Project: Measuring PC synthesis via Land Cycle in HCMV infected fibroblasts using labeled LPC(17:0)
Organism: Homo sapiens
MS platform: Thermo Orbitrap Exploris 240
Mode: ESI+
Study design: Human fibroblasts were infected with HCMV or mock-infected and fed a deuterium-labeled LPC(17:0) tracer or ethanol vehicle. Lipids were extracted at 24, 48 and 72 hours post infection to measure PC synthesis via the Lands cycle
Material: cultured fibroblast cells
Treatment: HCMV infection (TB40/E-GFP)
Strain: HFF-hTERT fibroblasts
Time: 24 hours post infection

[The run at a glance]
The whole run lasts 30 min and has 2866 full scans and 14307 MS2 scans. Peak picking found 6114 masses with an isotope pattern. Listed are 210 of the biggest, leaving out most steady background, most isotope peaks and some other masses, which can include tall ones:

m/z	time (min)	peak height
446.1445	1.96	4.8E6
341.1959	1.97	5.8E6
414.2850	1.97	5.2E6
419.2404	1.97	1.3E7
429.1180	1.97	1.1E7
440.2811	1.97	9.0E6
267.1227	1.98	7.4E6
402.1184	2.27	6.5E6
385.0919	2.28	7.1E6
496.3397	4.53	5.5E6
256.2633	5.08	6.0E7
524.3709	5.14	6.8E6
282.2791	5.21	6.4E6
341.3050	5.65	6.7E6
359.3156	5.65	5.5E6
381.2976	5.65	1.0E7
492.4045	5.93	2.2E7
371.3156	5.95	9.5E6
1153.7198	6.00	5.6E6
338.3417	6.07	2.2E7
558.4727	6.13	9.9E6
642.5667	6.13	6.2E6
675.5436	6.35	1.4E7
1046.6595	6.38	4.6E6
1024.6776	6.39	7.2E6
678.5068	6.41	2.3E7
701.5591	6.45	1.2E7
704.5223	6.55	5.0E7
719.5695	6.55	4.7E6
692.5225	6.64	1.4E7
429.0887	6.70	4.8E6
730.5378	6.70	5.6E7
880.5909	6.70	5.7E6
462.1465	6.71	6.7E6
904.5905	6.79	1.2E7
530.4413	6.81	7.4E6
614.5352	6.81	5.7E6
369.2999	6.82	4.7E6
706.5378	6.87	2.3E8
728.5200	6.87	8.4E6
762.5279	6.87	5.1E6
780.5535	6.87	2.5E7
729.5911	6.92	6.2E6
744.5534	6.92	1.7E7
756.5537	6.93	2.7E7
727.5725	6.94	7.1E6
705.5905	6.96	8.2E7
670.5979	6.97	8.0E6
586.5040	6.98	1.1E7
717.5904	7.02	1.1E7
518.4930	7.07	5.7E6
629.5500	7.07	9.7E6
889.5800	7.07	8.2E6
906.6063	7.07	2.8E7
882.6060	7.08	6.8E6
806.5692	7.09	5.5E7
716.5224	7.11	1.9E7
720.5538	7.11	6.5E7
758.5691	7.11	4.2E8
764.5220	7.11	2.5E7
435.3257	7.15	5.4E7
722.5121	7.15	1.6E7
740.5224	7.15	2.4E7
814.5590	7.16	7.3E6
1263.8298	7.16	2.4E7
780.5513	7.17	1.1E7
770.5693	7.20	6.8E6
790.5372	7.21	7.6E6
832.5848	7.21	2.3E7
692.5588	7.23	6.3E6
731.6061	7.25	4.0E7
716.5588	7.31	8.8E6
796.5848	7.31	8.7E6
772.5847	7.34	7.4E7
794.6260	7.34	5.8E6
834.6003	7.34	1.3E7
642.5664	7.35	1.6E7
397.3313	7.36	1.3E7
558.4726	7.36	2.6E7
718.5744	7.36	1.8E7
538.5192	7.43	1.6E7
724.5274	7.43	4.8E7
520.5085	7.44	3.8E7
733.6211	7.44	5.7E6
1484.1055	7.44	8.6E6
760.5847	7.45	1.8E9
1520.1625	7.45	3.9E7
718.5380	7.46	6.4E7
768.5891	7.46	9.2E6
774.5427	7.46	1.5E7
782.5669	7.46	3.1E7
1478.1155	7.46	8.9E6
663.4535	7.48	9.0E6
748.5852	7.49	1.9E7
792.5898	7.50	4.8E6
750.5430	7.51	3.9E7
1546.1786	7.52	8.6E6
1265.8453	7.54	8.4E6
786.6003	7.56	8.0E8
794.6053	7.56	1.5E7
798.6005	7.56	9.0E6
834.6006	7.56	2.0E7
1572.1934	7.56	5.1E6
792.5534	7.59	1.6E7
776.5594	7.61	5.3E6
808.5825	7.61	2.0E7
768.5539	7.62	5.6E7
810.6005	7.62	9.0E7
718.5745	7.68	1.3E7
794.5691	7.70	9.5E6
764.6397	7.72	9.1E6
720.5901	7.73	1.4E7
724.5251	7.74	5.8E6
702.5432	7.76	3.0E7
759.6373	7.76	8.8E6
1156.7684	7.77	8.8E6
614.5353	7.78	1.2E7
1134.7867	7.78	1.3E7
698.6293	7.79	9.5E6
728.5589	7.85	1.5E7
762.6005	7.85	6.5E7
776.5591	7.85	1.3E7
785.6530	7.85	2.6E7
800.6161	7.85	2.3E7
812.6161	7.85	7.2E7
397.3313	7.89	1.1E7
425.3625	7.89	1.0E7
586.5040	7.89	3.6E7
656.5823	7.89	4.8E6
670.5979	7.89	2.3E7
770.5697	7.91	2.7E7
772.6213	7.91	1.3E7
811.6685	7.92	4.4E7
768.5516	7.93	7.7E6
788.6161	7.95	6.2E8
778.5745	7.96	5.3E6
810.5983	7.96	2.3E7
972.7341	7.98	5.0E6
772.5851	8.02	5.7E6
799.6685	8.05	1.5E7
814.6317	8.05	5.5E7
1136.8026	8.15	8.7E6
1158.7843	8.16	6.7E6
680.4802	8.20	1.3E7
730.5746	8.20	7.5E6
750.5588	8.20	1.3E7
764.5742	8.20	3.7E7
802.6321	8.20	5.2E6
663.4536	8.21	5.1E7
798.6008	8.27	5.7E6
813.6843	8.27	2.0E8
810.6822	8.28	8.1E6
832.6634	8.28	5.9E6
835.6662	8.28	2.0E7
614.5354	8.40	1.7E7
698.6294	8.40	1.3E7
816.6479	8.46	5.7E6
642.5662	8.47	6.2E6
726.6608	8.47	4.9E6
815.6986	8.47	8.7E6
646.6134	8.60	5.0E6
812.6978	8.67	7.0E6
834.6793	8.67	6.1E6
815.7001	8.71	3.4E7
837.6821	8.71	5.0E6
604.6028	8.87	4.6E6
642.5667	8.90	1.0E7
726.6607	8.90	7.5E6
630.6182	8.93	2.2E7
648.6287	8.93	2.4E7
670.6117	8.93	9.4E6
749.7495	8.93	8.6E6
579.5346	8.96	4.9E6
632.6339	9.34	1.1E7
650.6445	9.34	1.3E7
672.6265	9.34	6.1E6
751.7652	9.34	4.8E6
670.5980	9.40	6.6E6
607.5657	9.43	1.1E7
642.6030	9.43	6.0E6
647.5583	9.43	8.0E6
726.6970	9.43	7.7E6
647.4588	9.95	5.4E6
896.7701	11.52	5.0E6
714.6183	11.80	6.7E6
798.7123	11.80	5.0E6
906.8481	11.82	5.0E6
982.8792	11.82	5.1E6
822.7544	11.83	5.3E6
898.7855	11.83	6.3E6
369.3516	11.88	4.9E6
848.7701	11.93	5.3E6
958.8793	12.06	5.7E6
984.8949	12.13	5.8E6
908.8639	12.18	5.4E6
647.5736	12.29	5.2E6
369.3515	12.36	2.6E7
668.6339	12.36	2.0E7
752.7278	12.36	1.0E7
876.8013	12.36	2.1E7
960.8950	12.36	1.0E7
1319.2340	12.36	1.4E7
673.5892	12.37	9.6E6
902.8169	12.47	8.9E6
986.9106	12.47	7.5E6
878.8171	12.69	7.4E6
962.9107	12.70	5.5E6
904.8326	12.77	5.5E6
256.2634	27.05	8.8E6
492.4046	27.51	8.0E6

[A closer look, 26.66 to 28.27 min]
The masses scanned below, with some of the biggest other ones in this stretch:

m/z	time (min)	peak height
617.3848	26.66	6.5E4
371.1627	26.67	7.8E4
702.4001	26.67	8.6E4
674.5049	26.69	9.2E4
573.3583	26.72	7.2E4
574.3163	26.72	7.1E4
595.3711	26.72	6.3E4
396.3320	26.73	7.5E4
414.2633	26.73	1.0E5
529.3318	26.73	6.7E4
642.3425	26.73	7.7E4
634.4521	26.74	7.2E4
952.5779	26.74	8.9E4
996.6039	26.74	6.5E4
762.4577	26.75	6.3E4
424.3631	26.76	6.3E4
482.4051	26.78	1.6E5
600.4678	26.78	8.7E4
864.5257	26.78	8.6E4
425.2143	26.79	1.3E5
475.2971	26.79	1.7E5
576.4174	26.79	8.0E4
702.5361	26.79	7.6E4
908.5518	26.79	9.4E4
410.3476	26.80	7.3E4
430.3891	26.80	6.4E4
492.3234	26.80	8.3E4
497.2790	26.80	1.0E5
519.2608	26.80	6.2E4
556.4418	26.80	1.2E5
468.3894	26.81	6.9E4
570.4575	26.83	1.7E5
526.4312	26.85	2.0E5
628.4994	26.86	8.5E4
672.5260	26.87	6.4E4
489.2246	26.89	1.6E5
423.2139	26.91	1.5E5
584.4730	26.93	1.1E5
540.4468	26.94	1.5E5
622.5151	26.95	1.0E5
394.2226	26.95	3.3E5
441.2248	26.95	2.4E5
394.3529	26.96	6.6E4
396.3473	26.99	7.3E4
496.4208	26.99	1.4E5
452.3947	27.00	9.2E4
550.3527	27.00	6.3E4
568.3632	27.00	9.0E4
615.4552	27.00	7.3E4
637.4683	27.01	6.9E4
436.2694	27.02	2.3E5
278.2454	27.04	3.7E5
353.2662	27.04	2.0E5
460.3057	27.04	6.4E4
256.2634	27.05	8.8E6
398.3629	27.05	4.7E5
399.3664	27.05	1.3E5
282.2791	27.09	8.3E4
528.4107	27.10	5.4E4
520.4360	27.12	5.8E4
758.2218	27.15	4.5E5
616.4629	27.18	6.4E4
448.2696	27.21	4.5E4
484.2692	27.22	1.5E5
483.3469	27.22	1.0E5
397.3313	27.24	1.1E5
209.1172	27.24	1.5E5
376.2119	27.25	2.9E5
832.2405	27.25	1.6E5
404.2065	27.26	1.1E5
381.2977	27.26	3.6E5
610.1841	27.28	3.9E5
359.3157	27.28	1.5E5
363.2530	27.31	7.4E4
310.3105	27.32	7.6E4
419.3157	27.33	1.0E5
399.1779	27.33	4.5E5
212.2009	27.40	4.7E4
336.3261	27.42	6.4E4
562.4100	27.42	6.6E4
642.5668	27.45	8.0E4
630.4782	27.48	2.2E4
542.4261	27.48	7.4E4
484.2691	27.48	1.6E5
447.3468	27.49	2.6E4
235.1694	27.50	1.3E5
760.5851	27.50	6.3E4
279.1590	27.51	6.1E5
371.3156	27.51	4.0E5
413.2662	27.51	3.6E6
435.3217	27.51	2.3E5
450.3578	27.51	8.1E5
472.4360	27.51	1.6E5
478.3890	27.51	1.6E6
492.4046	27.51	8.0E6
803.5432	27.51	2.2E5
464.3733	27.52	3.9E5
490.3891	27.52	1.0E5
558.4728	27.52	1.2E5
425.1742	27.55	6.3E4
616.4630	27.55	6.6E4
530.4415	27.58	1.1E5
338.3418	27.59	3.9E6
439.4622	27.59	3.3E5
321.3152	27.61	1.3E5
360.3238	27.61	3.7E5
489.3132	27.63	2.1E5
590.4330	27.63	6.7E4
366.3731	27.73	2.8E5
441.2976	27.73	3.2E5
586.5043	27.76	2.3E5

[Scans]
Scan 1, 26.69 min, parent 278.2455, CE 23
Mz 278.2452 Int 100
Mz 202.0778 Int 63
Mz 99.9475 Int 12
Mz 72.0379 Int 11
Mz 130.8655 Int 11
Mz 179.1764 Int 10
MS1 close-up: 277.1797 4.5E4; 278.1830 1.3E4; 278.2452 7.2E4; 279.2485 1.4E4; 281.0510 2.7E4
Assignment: Ion formula probably C16H33NNaO+. Another ion of the same compound would help confirm this.

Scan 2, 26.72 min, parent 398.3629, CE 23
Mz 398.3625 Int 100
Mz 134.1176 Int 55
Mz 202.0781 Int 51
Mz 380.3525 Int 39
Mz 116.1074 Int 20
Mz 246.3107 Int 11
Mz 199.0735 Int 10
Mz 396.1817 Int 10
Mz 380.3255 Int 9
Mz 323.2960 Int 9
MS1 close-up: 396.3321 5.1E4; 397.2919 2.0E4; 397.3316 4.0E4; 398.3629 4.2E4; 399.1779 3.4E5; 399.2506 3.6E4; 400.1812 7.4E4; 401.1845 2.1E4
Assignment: The ion is C24H48NO3+. This scan alone may not settle the call.

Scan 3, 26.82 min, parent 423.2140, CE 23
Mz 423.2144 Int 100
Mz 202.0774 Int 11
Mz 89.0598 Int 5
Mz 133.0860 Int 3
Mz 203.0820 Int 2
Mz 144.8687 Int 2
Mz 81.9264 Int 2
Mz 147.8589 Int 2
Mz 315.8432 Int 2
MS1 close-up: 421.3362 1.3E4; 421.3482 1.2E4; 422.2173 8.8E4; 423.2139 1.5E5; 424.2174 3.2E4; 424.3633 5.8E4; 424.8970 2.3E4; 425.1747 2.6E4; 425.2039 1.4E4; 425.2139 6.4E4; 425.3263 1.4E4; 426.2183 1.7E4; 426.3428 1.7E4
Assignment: Ion formula probably C24H32NaO5+. Another ion of the same compound would help confirm this.

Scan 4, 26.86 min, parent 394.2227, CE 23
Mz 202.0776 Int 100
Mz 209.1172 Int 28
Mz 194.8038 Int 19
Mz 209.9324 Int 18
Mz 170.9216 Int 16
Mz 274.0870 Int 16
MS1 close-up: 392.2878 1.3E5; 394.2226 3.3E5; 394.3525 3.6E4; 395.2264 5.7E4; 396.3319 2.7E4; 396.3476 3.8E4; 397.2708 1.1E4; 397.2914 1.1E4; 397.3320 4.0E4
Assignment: Tentative formulas, best first: C21H32NO6+, score 0.30. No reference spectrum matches.

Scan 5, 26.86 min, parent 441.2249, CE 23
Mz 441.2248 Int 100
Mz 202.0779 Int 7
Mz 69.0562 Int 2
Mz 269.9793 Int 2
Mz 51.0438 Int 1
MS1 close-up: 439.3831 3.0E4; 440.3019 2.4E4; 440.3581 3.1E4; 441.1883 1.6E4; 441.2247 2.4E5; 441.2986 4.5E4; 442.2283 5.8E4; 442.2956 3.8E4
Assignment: Ion formula probably C24H34NaO6+.

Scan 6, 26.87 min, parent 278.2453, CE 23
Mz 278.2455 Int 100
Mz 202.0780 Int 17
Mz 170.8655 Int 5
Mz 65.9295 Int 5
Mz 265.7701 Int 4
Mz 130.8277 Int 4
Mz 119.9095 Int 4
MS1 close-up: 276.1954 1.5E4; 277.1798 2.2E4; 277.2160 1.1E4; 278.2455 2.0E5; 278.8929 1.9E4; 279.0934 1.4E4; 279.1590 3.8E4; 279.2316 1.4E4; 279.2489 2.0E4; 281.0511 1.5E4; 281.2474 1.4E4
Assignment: Ion formula probably C16H33NNaO+. Another ion of the same compound would help confirm this.

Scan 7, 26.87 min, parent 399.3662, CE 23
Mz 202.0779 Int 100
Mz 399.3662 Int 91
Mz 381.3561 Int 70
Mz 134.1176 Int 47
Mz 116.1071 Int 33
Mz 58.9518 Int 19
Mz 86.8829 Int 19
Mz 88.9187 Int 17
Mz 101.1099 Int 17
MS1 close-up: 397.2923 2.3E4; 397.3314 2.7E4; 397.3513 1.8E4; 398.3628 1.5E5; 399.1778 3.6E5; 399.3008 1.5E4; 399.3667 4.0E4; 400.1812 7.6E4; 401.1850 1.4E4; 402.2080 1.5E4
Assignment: The ion is C24H48NO3+. What was isolated is the M+1 isotope of that ion. The spectrum may be mixed.

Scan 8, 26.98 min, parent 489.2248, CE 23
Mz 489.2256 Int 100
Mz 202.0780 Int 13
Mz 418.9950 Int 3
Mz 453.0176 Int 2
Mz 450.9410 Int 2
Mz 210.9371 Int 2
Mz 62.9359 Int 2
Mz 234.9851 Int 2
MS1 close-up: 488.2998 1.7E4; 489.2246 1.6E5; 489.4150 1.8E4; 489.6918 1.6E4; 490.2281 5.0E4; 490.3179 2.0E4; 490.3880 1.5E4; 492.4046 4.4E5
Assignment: Tentative formulas, best first: C31H34FO2S+, score 0.19. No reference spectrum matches.

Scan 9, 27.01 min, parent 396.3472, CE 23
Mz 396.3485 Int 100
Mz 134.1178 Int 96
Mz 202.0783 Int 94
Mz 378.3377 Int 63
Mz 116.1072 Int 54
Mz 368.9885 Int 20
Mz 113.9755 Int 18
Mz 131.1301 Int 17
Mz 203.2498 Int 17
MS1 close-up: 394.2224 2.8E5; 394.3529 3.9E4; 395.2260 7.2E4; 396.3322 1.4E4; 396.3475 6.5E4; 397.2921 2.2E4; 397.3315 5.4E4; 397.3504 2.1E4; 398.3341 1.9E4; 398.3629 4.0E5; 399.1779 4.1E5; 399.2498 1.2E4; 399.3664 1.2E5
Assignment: Likely formula C24H45NO3 ([M+H]+, ion C24H46NO3+). Class: Fatty Acyls.
Chance of each structure for C24H45NO3 [M+H]+:
- CCCCCC=CCC=CCCCCCCCC(=O)N(CCCO)CCCO (in silico) 0.15
- none of these 0.85
Assigned peaks:
- 396.3485 = precursor
- 378.3377 = C24H44NO2+ (H2O lost)
- 134.1178 = C6H16NO2+
- 116.1072 = C6H14NO+

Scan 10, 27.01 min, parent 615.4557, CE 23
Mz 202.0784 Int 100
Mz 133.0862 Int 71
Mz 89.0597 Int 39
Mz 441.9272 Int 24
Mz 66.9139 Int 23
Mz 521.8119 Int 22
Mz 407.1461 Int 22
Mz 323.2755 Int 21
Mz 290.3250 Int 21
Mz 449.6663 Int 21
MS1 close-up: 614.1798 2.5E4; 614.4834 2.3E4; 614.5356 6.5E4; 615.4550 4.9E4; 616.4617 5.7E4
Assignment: No formula scored well. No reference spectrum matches.

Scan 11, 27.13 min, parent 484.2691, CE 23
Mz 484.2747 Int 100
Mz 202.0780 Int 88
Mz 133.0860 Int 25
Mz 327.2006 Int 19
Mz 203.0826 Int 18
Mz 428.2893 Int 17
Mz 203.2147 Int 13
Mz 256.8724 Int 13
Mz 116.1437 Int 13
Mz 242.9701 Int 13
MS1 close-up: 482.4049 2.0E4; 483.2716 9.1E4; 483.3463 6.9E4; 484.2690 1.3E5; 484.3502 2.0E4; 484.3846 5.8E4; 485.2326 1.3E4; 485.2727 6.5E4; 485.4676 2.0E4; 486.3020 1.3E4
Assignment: No formula scored well. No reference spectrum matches.

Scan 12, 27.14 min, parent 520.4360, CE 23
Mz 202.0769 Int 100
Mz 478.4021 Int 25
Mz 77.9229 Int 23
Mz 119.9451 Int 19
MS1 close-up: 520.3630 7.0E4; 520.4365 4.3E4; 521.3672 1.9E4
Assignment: Ion formula probably C32H58NO4+. The spectrum may be mixed.

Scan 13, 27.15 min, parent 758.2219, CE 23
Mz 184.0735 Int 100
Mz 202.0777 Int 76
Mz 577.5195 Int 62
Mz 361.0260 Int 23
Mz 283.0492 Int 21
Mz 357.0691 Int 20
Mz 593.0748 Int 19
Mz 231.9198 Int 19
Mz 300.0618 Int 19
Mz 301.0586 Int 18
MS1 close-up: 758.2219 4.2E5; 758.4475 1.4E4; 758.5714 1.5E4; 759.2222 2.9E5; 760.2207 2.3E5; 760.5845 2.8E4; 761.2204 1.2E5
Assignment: Reads as siloxane background ion. This scan alone may not settle the call.

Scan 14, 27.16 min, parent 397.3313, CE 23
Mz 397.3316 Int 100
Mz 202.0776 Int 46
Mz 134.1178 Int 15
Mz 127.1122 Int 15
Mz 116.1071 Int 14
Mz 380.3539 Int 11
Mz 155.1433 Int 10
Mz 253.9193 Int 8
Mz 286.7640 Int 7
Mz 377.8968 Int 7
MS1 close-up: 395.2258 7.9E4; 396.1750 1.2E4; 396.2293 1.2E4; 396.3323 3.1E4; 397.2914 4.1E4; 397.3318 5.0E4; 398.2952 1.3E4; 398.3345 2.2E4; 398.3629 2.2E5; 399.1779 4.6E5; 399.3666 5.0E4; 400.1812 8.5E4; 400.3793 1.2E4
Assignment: The ion is C24H45O4+. This scan alone may not settle the call.

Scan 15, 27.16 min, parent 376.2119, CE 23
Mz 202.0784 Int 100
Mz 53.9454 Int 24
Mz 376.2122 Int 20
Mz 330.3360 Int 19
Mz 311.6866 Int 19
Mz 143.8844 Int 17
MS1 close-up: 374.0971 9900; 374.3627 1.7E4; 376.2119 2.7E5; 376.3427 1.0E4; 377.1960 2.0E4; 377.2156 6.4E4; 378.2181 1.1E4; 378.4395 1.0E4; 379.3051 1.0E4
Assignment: Ion formula probably C21H30NO5+.

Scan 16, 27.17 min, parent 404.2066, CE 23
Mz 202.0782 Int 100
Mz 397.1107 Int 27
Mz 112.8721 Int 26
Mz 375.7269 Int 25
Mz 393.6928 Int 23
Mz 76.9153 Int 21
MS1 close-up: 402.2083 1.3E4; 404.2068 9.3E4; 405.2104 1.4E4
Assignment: Ion formula probably C22H30NO6+. This scan alone may not settle the call. Much of the strong signal is not assigned to this ion.

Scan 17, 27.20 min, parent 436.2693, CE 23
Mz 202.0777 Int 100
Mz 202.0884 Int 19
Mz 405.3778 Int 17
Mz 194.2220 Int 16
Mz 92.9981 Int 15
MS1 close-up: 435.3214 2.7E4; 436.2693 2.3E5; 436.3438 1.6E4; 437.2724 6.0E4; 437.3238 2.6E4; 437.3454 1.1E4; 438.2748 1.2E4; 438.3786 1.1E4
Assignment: Ion formula probably C24H38NO6+.

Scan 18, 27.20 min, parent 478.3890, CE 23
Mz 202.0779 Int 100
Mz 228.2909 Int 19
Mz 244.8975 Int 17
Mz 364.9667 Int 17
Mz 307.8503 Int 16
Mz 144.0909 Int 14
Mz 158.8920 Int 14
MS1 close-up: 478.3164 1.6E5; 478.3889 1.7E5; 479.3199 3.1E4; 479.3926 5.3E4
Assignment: Ion formula probably C29H52NO4+.

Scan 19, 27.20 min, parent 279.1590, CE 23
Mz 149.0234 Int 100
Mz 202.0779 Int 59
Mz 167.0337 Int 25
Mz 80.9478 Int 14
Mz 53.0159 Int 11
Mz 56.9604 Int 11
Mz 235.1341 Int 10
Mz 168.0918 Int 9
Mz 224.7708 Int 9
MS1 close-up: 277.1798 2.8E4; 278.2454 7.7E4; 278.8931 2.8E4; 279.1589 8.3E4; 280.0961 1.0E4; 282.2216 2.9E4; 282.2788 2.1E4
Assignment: Likely formula C16H22O4 ([M+H]+, ion C16H23O4+). Class: Benzene and substituted derivatives.
Assigned peaks:
- 167.0337 = C8H7O4+
- 149.0234 = C8H5O3+

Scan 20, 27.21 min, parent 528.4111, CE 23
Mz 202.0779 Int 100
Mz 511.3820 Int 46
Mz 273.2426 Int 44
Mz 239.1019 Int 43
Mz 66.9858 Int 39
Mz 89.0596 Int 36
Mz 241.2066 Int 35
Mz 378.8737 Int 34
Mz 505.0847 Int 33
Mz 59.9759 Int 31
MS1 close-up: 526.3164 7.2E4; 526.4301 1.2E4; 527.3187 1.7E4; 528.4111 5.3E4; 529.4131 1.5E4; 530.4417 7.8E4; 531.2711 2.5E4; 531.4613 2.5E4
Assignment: Ion formula probably C26H58NO9+. This scan alone may not settle the call.

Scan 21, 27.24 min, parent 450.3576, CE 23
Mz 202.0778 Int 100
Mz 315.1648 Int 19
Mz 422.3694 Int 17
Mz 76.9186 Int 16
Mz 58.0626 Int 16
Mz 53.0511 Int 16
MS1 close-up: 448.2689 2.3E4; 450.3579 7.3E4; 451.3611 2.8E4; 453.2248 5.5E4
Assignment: Ion formula probably C27H48NO4+.

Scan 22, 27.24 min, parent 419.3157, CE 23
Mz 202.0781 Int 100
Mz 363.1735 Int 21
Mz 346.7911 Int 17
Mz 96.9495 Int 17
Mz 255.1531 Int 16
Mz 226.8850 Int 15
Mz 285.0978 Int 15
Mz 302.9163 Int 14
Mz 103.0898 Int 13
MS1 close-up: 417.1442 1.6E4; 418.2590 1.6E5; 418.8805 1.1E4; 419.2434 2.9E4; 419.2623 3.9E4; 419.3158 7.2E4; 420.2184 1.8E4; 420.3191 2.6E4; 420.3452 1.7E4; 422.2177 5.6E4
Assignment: Ion formula probably C26H43O4+. Much of the strong signal is not assigned to this ion. The spectrum may be mixed.

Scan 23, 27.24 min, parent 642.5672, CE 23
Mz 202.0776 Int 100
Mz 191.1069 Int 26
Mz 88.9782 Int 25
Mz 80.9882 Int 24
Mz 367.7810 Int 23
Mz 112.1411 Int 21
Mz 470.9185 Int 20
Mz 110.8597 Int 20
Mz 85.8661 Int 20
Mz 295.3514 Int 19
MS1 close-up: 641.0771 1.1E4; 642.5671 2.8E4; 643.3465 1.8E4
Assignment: Ion formula probably C38H76NO6+. This scan alone may not settle the call. Much of the strong signal is not assigned to this ion.

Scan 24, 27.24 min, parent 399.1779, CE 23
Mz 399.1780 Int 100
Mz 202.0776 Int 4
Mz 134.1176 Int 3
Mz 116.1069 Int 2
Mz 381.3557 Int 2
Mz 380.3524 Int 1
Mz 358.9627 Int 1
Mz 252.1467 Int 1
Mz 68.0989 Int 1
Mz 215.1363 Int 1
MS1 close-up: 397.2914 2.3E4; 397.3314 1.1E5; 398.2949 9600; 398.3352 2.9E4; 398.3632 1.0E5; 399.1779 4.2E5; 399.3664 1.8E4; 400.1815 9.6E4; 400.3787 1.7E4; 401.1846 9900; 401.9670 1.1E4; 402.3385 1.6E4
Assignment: Ion formula probably C21H28NaO6+. Another ion of the same compound would help confirm this.

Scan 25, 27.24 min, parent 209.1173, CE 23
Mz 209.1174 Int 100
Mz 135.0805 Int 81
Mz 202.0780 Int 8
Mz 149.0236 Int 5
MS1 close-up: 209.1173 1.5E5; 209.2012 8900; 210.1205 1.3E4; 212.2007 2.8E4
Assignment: Likely formula C12H16O3 ([M+H]+, ion C12H17O3+).
Assigned peaks:
- 209.1174 = precursor
- 135.0805 = C9H11O+ (C3H6O2 lost)

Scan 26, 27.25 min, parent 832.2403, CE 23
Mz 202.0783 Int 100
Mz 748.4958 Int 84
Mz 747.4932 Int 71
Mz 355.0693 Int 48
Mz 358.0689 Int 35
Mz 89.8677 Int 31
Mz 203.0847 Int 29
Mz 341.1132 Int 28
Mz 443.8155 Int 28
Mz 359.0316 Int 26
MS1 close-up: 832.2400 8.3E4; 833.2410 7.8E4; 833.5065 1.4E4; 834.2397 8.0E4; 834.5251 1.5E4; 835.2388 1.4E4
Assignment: Reads as siloxane background ion. This scan alone may not settle the call.

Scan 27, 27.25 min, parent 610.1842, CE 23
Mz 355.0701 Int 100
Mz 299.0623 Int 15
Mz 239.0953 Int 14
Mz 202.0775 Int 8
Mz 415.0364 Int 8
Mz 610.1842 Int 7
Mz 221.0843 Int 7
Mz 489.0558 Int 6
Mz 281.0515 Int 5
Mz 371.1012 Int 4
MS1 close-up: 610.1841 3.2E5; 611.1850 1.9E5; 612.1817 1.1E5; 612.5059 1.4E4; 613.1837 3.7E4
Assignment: Reads as siloxane background ion.

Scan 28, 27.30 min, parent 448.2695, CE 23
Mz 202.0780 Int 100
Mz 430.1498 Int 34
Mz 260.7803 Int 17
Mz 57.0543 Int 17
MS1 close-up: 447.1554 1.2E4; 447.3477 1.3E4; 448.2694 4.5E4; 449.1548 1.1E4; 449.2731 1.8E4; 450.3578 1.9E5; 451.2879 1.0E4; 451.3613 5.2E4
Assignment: Ion formula probably C25H38NO6+.

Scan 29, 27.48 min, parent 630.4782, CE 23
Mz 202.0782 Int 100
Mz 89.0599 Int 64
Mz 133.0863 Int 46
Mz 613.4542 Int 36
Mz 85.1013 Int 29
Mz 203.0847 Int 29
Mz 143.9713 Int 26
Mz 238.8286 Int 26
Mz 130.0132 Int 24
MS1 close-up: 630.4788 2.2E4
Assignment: Ion formula probably C31H68NO11+.
Assigned peaks:
- 203.0847 = C16H11+
- 133.0863 = C6H13O3+
- 89.0599 = C4H9O2+
- 85.1013 = C6H13+

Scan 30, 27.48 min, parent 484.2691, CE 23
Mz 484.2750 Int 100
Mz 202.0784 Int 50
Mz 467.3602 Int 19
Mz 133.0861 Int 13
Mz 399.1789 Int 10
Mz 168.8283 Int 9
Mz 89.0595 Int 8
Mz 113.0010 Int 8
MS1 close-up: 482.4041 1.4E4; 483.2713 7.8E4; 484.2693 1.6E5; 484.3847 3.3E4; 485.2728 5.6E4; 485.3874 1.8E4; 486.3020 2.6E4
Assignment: No formula scored well. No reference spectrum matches.

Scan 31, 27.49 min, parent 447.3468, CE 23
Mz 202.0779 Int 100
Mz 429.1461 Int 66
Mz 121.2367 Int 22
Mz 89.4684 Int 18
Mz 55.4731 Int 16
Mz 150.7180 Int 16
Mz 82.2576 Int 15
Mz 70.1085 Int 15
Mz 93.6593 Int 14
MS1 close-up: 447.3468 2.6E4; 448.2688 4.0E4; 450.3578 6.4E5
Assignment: Ion formula probably C28H47O4+. Another ion of the same compound would help confirm this. Much of the strong signal is not assigned to this ion.

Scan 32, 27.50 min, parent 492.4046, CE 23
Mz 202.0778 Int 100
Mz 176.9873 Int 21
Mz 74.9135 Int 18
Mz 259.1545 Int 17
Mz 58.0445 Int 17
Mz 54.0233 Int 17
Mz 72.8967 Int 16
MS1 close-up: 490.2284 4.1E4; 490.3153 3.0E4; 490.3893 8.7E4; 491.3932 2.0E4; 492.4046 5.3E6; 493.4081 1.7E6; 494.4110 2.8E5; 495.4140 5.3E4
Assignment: Ion formula probably C30H54NO4+. This scan alone may not settle the call.

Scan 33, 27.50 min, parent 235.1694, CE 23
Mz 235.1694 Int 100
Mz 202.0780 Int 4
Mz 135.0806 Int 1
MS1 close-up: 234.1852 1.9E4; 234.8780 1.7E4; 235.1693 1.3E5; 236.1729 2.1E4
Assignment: Ion formula probably C15H23O2+. This scan alone may not settle the call.

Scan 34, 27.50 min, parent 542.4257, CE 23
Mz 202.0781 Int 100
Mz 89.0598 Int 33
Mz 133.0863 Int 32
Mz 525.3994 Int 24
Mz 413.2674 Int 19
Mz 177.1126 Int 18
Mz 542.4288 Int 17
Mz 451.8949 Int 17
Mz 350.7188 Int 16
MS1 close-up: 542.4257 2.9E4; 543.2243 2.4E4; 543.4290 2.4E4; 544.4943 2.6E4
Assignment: Losses from the precursor: NH3 to 525.3994. No formula scored well. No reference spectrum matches.

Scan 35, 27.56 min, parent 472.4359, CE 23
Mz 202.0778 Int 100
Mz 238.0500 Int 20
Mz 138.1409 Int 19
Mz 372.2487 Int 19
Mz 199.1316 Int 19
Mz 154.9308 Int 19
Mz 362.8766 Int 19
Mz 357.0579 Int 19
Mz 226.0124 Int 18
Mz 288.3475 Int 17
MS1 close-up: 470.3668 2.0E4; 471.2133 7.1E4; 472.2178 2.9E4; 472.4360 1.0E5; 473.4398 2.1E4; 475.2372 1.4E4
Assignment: Ion formula probably C28H58NO4+.

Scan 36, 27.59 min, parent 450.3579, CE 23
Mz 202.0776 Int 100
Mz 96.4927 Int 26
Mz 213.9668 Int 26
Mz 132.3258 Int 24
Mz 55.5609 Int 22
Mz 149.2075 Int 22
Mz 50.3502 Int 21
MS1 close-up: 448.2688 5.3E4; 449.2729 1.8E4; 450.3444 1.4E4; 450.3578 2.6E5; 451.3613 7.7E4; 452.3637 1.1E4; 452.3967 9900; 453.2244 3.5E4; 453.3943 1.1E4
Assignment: Ion formula probably C27H48NO4+. This scan alone may not settle the call. Much of the strong signal is not assigned to this ion.

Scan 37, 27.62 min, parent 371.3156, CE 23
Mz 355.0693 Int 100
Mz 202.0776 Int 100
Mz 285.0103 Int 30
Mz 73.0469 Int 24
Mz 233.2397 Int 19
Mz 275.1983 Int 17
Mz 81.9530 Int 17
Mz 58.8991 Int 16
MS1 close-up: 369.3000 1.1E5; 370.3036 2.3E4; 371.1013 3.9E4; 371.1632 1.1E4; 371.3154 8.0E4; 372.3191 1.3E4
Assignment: Reads as siloxane background ion.

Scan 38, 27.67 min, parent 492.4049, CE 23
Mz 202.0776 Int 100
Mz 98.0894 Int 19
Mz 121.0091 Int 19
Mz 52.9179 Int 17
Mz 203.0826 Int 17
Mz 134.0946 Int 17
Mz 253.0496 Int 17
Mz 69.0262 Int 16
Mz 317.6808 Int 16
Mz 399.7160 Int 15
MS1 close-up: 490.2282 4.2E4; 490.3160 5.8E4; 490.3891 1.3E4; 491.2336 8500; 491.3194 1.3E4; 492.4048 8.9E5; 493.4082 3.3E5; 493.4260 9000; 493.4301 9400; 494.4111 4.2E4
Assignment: Ion formula probably C30H54NO4+. This scan alone may not settle the call.

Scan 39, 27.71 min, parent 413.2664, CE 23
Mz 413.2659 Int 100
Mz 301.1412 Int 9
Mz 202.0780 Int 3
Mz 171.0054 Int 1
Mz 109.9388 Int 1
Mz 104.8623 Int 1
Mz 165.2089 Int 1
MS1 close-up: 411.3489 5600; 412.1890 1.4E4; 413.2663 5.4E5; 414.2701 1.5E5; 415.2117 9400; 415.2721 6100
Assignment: [M+Na]+ of C24H38O4; a weak lead is Dioctyl Phthalate, CCCCCCCCOC(=O)c1ccccc1C(=O)OCCCCCCCC or something close to it. Class: Benzene and substituted derivatives.
Assigned peaks:
- 413.2659 = precursor
- 301.1412 = C16H22NaO4+

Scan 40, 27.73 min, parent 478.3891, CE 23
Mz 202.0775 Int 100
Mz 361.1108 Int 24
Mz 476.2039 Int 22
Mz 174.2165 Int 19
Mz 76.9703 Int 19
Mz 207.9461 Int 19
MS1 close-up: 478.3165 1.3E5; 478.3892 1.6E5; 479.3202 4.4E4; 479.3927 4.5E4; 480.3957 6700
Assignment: Ion formula probably C29H52NO4+. Much of the strong signal is not assigned to this ion.

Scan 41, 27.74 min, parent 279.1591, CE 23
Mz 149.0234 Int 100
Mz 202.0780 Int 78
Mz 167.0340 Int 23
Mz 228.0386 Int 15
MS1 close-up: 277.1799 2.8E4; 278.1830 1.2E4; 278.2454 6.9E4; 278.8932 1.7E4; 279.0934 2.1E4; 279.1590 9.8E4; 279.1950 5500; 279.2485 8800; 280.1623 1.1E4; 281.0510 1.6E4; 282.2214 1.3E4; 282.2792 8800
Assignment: Likely formula C16H22O4 ([M+H]+, ion C16H23O4+). Class: Benzene and substituted derivatives.
Assigned peaks:
- 167.0340 = C8H7O4+
- 149.0234 = C8H5O3+

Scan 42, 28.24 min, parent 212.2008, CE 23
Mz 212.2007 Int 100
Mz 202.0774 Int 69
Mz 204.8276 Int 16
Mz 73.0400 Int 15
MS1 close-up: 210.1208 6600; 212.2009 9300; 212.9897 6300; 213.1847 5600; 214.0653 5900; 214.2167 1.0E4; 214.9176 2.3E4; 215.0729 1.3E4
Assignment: Ion formula probably C13H26NO+.

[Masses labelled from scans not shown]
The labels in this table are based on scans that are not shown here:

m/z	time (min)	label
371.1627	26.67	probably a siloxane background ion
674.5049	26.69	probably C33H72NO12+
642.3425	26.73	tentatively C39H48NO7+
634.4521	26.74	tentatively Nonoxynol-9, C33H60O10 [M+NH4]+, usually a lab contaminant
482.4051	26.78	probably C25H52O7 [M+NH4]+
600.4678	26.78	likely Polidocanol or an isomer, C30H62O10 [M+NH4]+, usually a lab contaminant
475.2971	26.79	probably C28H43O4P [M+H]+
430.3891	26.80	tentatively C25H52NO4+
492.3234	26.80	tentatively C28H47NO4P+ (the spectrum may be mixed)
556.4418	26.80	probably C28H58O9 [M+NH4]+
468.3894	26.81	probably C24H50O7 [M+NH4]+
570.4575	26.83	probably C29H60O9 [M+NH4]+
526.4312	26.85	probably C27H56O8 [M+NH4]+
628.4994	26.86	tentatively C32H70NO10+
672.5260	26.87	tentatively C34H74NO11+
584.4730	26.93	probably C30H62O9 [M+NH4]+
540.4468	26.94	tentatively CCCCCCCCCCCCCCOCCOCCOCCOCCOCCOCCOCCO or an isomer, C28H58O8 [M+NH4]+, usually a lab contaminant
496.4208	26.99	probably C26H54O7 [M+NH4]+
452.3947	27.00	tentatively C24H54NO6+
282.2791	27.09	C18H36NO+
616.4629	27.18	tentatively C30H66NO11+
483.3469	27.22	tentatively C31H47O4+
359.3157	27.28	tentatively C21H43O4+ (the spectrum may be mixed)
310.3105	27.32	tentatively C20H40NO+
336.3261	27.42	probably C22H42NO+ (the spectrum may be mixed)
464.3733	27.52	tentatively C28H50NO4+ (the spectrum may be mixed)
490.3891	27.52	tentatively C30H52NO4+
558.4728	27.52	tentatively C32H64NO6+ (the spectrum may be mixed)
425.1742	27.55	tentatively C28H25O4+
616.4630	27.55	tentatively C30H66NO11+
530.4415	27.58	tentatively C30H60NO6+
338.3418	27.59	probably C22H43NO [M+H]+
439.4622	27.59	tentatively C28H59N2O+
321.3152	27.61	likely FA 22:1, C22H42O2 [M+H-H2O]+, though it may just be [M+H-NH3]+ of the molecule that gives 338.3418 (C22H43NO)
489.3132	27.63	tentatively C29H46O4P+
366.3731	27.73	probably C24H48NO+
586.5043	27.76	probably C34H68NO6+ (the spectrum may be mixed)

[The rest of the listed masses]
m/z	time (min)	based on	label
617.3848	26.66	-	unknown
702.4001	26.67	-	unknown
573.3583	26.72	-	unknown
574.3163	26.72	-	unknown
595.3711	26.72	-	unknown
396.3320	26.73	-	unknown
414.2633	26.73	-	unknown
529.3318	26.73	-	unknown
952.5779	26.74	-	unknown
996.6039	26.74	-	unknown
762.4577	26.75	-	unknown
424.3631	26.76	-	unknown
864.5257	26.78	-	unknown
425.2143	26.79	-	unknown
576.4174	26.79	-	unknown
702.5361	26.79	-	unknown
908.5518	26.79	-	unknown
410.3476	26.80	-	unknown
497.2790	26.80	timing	probably [M+Na]+ of the molecule that gives 475.2971 (C28H43O4P)
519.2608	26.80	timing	probably [M+2Na-H]+ of the molecule that gives 475.2971 (C28H43O4P)
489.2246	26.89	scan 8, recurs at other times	unknown (perhaps background, or a peak's tail)
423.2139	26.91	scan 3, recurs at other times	tentatively C24H32NaO5+ (perhaps background, or a peak's tail)
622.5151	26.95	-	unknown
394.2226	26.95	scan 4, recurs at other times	unknown (perhaps background, or a peak's tail)
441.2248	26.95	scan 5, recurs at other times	tentatively C24H34NaO6+ (perhaps background, or a peak's tail)
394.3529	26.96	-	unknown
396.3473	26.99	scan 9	probably C24H45NO3 [M+H]+
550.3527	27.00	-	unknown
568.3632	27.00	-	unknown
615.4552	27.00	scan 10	unknown
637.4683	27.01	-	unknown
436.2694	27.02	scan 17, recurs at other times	tentatively C24H38NO6+ (perhaps background, or a peak's tail)
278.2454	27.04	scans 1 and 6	tentatively C16H33NNaO+
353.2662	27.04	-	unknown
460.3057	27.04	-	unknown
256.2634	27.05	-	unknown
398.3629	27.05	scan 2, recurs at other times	probably C24H48NO3+ (perhaps background, or a peak's tail)
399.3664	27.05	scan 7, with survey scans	probably an isotope peak of 398.3629
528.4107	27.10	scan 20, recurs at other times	tentatively C26H58NO9+ (perhaps background, or a peak's tail)
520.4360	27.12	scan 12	tentatively C32H58NO4+ (the spectrum may be mixed)
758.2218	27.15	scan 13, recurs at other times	probably a siloxane background ion (perhaps background, or a peak's tail)
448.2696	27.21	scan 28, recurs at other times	tentatively C25H38NO6+ (perhaps background, or a peak's tail)
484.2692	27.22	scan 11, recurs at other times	unknown (perhaps background, or a peak's tail)
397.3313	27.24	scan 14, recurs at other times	probably C24H45O4+ (perhaps background, or a peak's tail)
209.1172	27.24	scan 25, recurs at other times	probably C12H16O3 [M+H]+ (perhaps background, or a peak's tail)
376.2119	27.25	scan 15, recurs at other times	tentatively C21H30NO5+ (perhaps background, or a peak's tail)
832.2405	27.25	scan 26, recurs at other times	probably a siloxane background ion (perhaps background, or a peak's tail)
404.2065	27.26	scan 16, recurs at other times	tentatively C22H30NO6+ (the spectrum may be mixed) (perhaps background, or a peak's tail)
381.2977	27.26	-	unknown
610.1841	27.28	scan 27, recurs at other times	probably a siloxane background ion (perhaps background, or a peak's tail)
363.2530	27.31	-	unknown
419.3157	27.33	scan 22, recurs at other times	tentatively C26H43O4+ (the spectrum may be mixed) (perhaps background, or a peak's tail)
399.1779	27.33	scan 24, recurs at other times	tentatively C21H28NaO6+ (perhaps background, or a peak's tail)
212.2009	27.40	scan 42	tentatively C13H26NO+
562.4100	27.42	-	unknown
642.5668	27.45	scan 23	tentatively C38H76NO6+ (the spectrum may be mixed)
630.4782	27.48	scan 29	tentatively C31H68NO11+
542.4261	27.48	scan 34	unknown
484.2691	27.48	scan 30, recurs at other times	unknown (perhaps background, or a peak's tail)
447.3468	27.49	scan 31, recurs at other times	tentatively C28H47O4+ (the spectrum may be mixed) (perhaps background, or a peak's tail)
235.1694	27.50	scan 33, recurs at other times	tentatively C15H23O2+ (perhaps background, or a peak's tail)
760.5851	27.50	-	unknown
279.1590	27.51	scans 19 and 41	probably C16H22O4 [M+H]+
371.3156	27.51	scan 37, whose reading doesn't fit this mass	unknown
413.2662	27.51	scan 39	tentatively Dioctyl Phthalate or an isomer, C24H38O4 [M+Na]+, usually a lab contaminant
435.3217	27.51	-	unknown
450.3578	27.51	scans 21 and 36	tentatively C27H48NO4+
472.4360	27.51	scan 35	tentatively C28H58NO4+
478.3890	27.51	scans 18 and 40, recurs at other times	tentatively C29H52NO4+ (perhaps background, or a peak's tail)
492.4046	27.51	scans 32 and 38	tentatively C30H54NO4+
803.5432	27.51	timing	probably [2M+Na]+ of the molecule that gives 413.2662 (tentatively Dioctyl Phthalate or an isomer), usually a lab contaminant
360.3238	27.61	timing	probably [M+Na]+ of the molecule that gives 338.3418 (C22H43NO)
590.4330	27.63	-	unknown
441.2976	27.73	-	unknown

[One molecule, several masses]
- At 26.79 min, 3 masses probably come from one molecule, C28H43O4P: 475.2971 [M+H]+, 497.2790 [M+Na]+ and 519.2608 [M+2Na-H]+.
- At 27.51 min, 2 masses probably come from one molecule, tentatively Dioctyl Phthalate or an isomer (C24H38O4), usually a lab contaminant: 413.2662 [M+Na]+ and 803.5432 [2M+Na]+.
- At 27.59 min, 2 masses probably come from one molecule, C22H43NO: 338.3418 [M+H]+ and 360.3238 [M+Na]+.